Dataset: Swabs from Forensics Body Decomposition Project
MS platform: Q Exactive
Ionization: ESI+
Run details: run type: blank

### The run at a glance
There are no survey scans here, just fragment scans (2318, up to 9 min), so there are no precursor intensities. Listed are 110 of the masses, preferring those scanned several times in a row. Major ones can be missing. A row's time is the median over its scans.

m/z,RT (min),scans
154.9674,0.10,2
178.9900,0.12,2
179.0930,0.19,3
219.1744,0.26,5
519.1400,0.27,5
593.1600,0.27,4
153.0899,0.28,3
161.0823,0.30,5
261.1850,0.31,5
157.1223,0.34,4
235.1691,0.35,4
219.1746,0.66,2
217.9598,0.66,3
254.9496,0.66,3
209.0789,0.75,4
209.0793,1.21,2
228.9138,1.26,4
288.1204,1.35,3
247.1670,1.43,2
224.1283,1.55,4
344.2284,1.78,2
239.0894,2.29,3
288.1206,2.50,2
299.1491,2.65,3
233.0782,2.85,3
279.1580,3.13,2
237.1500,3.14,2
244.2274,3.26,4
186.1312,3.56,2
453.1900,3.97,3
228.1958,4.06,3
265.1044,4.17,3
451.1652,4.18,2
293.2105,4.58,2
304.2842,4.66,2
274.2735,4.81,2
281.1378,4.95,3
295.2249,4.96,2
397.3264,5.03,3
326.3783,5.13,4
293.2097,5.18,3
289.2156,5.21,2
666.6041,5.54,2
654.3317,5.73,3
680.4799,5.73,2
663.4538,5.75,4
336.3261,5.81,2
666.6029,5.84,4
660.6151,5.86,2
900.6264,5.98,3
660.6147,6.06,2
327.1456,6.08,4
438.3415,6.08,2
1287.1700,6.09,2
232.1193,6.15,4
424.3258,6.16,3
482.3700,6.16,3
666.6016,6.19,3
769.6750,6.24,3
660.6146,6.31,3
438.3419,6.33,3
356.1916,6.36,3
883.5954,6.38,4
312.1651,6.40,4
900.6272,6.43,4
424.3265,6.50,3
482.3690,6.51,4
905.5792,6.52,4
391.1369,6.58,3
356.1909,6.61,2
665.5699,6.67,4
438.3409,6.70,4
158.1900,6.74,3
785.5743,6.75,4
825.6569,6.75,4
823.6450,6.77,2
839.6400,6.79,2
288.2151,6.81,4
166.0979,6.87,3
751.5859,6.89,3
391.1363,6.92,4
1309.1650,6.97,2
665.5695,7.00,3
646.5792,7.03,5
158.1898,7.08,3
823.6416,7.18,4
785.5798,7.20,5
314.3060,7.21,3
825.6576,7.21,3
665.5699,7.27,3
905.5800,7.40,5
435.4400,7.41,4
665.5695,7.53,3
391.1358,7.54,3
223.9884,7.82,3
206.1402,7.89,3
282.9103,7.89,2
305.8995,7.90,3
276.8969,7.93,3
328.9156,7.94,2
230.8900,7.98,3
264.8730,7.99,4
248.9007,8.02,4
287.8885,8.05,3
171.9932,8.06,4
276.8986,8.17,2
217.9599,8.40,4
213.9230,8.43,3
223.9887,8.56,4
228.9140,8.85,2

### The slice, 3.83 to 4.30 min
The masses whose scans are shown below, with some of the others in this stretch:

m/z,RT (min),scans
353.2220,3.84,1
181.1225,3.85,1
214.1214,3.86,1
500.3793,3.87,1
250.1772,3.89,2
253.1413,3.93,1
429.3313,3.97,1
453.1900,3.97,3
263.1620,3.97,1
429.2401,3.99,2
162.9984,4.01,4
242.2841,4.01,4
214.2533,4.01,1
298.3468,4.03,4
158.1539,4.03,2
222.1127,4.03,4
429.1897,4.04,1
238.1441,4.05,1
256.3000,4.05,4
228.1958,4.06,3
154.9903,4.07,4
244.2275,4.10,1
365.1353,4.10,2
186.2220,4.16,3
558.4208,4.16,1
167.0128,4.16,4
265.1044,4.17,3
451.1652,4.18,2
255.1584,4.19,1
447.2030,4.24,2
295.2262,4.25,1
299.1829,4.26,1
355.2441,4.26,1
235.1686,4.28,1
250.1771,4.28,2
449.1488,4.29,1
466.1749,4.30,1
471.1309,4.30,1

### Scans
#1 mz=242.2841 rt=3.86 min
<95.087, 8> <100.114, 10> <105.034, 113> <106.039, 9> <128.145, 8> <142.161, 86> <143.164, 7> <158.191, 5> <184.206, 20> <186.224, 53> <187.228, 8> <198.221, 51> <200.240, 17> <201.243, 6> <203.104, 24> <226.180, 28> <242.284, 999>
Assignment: Ion formula C16H36N+; adduct and structure open.

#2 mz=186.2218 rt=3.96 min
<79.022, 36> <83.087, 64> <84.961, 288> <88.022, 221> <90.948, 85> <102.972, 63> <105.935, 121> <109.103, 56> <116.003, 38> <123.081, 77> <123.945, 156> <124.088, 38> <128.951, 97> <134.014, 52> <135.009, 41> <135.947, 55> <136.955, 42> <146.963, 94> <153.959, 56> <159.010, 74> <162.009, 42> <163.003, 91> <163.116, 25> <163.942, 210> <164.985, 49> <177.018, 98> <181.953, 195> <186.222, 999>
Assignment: Best ion formula, uncertain: C12H28N+. The call may need more than this one scan.

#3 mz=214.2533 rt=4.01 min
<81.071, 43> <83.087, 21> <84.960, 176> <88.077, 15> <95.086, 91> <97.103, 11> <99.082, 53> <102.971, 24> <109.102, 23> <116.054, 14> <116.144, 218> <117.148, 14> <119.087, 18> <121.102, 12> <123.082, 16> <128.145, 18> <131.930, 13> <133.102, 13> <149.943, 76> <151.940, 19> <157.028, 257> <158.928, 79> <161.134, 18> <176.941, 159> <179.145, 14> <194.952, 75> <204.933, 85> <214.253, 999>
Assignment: Best ion formula, uncertain: C14H32N+.

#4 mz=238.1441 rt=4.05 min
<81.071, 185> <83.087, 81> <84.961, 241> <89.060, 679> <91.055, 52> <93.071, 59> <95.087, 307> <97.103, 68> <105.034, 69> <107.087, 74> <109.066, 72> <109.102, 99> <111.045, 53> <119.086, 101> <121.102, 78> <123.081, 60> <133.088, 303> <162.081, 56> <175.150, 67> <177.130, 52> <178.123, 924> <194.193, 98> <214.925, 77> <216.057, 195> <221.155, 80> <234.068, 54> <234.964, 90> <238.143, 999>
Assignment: Best ion formula, uncertain: C13H20NO3+.
Fragment ions: 238.143 C13H20NO3+ (precursor) | 178.123 C11H16NO+ (C2H4O2 lost) | 123.081 C8H11O+ | 121.102 C9H13+ | 119.086 C9H11+ | 111.045 C6H7O2+ | 109.102 C8H13+ | 109.066 C7H9O+ | 105.034 C7H5O+ | 93.071 C7H9+ | 91.055 C7H7+ | 83.087 C6H11+ | 81.071 C6H9+

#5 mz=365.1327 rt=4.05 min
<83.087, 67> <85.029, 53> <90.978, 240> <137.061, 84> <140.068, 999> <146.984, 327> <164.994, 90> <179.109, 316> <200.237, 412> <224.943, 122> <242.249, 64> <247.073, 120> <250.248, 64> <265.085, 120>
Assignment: Low-mass fragments fit 137.061 C8H9O2+, 85.029 C4H5O2+. No formula scored well. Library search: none.

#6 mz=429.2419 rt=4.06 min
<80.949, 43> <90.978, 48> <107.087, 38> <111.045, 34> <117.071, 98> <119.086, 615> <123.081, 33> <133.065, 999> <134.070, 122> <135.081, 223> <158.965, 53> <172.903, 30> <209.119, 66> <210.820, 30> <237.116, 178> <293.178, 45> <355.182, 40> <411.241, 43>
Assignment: Low-mass fragments fit 119.086 C9H11+, 117.071 C9H9+. Tentative formulas, best first: C21H37N2O5S+, score 0.11. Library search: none.

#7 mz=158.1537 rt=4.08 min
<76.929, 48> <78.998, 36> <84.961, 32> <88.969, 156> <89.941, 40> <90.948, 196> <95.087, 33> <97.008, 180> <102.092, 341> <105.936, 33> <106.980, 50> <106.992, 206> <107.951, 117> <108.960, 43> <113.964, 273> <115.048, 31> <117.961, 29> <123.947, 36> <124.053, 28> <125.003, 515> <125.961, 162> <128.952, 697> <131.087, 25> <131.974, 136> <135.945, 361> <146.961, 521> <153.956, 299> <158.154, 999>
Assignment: Best ion formula, uncertain: C9H20NO+. Some main peaks are unassigned, so the spectrum may be mixed.

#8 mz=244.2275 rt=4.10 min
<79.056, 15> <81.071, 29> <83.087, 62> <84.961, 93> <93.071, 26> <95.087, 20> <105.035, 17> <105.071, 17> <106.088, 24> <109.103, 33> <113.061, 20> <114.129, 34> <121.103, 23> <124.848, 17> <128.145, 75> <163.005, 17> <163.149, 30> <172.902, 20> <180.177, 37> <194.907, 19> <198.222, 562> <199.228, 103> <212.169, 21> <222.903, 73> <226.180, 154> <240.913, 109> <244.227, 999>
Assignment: Likely formula C14H29NO2 ([M+H]+, ion C14H30NO2+).
Possible structures for C14H29NO2 [M+H]+ (probability): CCCCCCCCNC(C(=O)O)C(C)CC (24%) | 2-Amino-tetradecanoic acid, CCCCCCCCCCCCC(N)C(=O)O (5%) | CCCCCCNC(CCCCCC)C(=O)O (in silico) (3%) | CCCCCCCNC(CCCCC)C(=O)O (in silico) (3%) | not listed (65%)
Fragment ions: 244.227 C14H30NO2+ (precursor) | 198.222 C13H28N+ (CH2O2 lost) | 163.149 C12H19+ | 114.129 C7H16N+ | 83.087 C6H11+ | 81.071 C6H9+

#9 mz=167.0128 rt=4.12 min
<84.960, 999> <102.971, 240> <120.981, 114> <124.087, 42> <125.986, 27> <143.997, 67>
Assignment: Reads as inorganic or metal-containing ion.

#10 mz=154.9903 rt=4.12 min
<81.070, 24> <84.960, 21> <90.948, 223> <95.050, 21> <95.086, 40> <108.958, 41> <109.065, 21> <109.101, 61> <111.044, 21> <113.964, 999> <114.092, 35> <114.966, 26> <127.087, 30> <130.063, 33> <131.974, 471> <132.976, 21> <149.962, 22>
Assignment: Likely iron adduct ion: FeC4H7N2O+.

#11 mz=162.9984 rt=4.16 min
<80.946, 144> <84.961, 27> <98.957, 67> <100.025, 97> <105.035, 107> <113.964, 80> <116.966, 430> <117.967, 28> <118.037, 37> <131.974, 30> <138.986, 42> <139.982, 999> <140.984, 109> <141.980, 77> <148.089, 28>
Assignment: Reads as inorganic or metal-containing ion.

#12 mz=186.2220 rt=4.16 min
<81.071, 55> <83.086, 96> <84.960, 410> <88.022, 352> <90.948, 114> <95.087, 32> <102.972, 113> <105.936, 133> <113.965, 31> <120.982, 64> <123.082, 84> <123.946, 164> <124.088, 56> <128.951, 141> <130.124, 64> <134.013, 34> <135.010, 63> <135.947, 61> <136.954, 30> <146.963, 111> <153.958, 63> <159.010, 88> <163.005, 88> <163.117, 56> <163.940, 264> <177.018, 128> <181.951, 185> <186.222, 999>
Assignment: Best ion formula, uncertain: C12H28N+. May be an in-source fragment. Some main peaks are unassigned, so the spectrum may be mixed.

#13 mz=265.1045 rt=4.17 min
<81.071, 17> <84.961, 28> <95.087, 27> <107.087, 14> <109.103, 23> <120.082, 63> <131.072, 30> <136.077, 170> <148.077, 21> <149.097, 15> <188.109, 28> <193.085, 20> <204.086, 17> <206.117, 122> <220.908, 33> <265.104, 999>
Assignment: Low-mass fragments fit 149.097 C10H13O+, 131.072 C6H11O3+, 107.087 C8H11+, 95.087 C7H11+, 81.071 C6H9+. No formula scored well. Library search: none.

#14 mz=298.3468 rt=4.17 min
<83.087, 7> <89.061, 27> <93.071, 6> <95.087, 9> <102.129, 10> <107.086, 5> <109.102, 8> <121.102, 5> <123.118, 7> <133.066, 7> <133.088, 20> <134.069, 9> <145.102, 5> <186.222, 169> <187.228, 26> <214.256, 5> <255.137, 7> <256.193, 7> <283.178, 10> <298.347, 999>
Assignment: Best ion formula, uncertain: C20H44N+.
Fragment ions: 298.347 C20H44N+ (precursor) | 186.222 C12H28N+ | 83.087 C6H11+

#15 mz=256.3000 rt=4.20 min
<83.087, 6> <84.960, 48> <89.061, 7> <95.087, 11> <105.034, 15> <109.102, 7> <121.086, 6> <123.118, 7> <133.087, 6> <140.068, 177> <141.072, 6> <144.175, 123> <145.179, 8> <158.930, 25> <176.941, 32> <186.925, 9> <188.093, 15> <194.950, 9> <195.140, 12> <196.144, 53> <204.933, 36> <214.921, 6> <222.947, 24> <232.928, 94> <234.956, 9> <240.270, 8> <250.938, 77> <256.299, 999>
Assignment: Ion formula C17H38N+; adduct and structure open. This scan alone may not settle the call.

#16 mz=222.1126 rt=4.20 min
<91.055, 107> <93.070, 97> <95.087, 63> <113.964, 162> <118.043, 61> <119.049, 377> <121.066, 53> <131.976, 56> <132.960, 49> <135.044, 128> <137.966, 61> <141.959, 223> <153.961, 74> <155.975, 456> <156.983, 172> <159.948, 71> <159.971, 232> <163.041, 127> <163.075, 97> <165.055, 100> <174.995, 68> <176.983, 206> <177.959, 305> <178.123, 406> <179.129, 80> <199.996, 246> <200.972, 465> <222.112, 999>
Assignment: Ion formula C12H16NO3+; adduct and structure open. Some main peaks are unassigned, so the spectrum may be mixed.

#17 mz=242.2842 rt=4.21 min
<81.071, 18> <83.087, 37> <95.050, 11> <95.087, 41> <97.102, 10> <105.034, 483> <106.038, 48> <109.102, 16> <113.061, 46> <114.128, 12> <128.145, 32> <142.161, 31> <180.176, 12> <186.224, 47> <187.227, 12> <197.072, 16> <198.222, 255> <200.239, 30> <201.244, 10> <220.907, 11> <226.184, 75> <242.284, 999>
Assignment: Ion formula C16H36N+; adduct and structure open.

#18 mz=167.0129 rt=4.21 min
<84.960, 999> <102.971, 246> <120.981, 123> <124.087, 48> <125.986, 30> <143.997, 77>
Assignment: Reads as inorganic or metal-containing ion.

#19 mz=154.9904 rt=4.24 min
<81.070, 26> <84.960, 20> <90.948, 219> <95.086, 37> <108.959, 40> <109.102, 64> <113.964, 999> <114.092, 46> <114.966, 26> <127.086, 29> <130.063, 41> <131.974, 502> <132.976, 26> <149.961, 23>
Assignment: Likely iron adduct ion: FeC4H7N2O+.

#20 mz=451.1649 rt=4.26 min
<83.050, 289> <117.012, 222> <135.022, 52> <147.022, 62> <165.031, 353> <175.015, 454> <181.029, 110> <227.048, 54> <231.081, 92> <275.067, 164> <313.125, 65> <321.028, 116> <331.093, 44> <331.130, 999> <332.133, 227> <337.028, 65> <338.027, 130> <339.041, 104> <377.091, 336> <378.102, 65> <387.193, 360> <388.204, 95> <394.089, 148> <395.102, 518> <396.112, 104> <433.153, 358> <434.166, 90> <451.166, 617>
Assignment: Losses from the precursor: C4H8 to 395.102. Tentative formulas, best first: C19H33O8P2+, score 0.64; C24H29NaO5P+, score 0.14. The first would be C19H32O8P2 as [M+H]+. If C19H33O8P2+: assigned ions: 433.153 C19H31O7P2+, 395.102 C15H25O8P2+, 377.091 C15H23O7P2+, 339.041 C11H17O8P2+, 321.028 C11H15O7P2+, 231.081 C17H11O+, 175.015 C6H8O4P+, 165.031 C5H10O4P+, 135.022 C4H8O3P+, 83.050 C5H7O+. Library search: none.

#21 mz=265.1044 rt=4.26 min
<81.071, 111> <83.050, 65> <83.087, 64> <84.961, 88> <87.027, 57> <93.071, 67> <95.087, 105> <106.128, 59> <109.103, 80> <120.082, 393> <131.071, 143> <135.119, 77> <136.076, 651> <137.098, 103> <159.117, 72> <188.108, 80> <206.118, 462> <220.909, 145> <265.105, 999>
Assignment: Low-mass fragments fit 131.071 C6H11O3+, 95.087 C7H11+, 93.071 C7H9+, 83.050 C5H7O+, 81.071 C6H9+. No formula scored well. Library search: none.

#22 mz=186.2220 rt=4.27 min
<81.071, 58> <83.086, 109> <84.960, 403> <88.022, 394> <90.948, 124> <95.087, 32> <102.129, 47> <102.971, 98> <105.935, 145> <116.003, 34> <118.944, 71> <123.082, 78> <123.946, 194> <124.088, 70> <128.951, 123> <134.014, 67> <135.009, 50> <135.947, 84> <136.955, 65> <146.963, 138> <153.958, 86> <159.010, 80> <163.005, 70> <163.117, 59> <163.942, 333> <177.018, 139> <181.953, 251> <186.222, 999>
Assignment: Best ion formula, uncertain: C12H28N+. The call may need more than this one scan. Some main peaks are unassigned, so the spectrum may be mixed.

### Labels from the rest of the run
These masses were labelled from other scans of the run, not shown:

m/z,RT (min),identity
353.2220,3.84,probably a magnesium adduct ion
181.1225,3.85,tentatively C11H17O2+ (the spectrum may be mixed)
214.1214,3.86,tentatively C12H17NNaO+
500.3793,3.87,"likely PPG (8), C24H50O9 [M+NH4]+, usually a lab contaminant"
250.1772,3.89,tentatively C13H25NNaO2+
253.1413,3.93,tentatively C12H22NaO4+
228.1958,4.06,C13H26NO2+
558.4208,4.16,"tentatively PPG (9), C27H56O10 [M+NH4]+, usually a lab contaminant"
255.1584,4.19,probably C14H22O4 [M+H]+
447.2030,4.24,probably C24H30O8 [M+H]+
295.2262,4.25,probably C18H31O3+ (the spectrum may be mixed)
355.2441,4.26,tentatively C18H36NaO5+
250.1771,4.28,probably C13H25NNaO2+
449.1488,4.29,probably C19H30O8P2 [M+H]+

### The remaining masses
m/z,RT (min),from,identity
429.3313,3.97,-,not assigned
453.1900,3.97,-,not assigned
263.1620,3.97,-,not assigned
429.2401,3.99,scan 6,not assigned
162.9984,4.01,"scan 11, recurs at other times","probably an inorganic or metal-containing ion (perhaps background, or a peak's tail)"
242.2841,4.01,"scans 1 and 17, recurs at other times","probably C16H36N+ (perhaps background, or a peak's tail)"
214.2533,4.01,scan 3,tentatively C14H32N+
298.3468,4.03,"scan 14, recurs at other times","tentatively C20H44N+ (perhaps background, or a peak's tail)"
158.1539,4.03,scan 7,tentatively C9H20NO+ (the spectrum may be mixed)
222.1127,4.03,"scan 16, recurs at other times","probably C12H16NO3+ (the spectrum may be mixed) (perhaps background, or a peak's tail)"
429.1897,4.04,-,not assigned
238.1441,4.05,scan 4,tentatively C13H20NO3+
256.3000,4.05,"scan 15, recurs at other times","probably C17H38N+ (perhaps background, or a peak's tail)"
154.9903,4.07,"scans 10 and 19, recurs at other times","probably an iron adduct ion (perhaps background, or a peak's tail)"
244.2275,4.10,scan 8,probably C14H29NO2 [M+H]+
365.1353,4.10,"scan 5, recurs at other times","not assigned (perhaps background, or a peak's tail)"
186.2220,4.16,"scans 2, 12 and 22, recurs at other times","tentatively C12H28N+ (perhaps background, or a peak's tail)"
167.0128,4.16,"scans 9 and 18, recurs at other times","probably an inorganic or metal-containing ion (perhaps background, or a peak's tail)"
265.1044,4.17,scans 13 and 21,not assigned
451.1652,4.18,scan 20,not assigned
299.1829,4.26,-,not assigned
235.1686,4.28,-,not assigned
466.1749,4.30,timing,probably [M+NH4]+ of the molecule that gives 449.1488 (C19H30O8P2)
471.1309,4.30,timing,probably [M+Na]+ of the molecule that gives 449.1488 (C19H30O8P2)

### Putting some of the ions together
- At 4.29 min, 3 masses probably come from one molecule, C19H30O8P2: 449.1488 [M+H]+, 471.1309 [M+Na]+ and 466.1749 [M+NH4]+.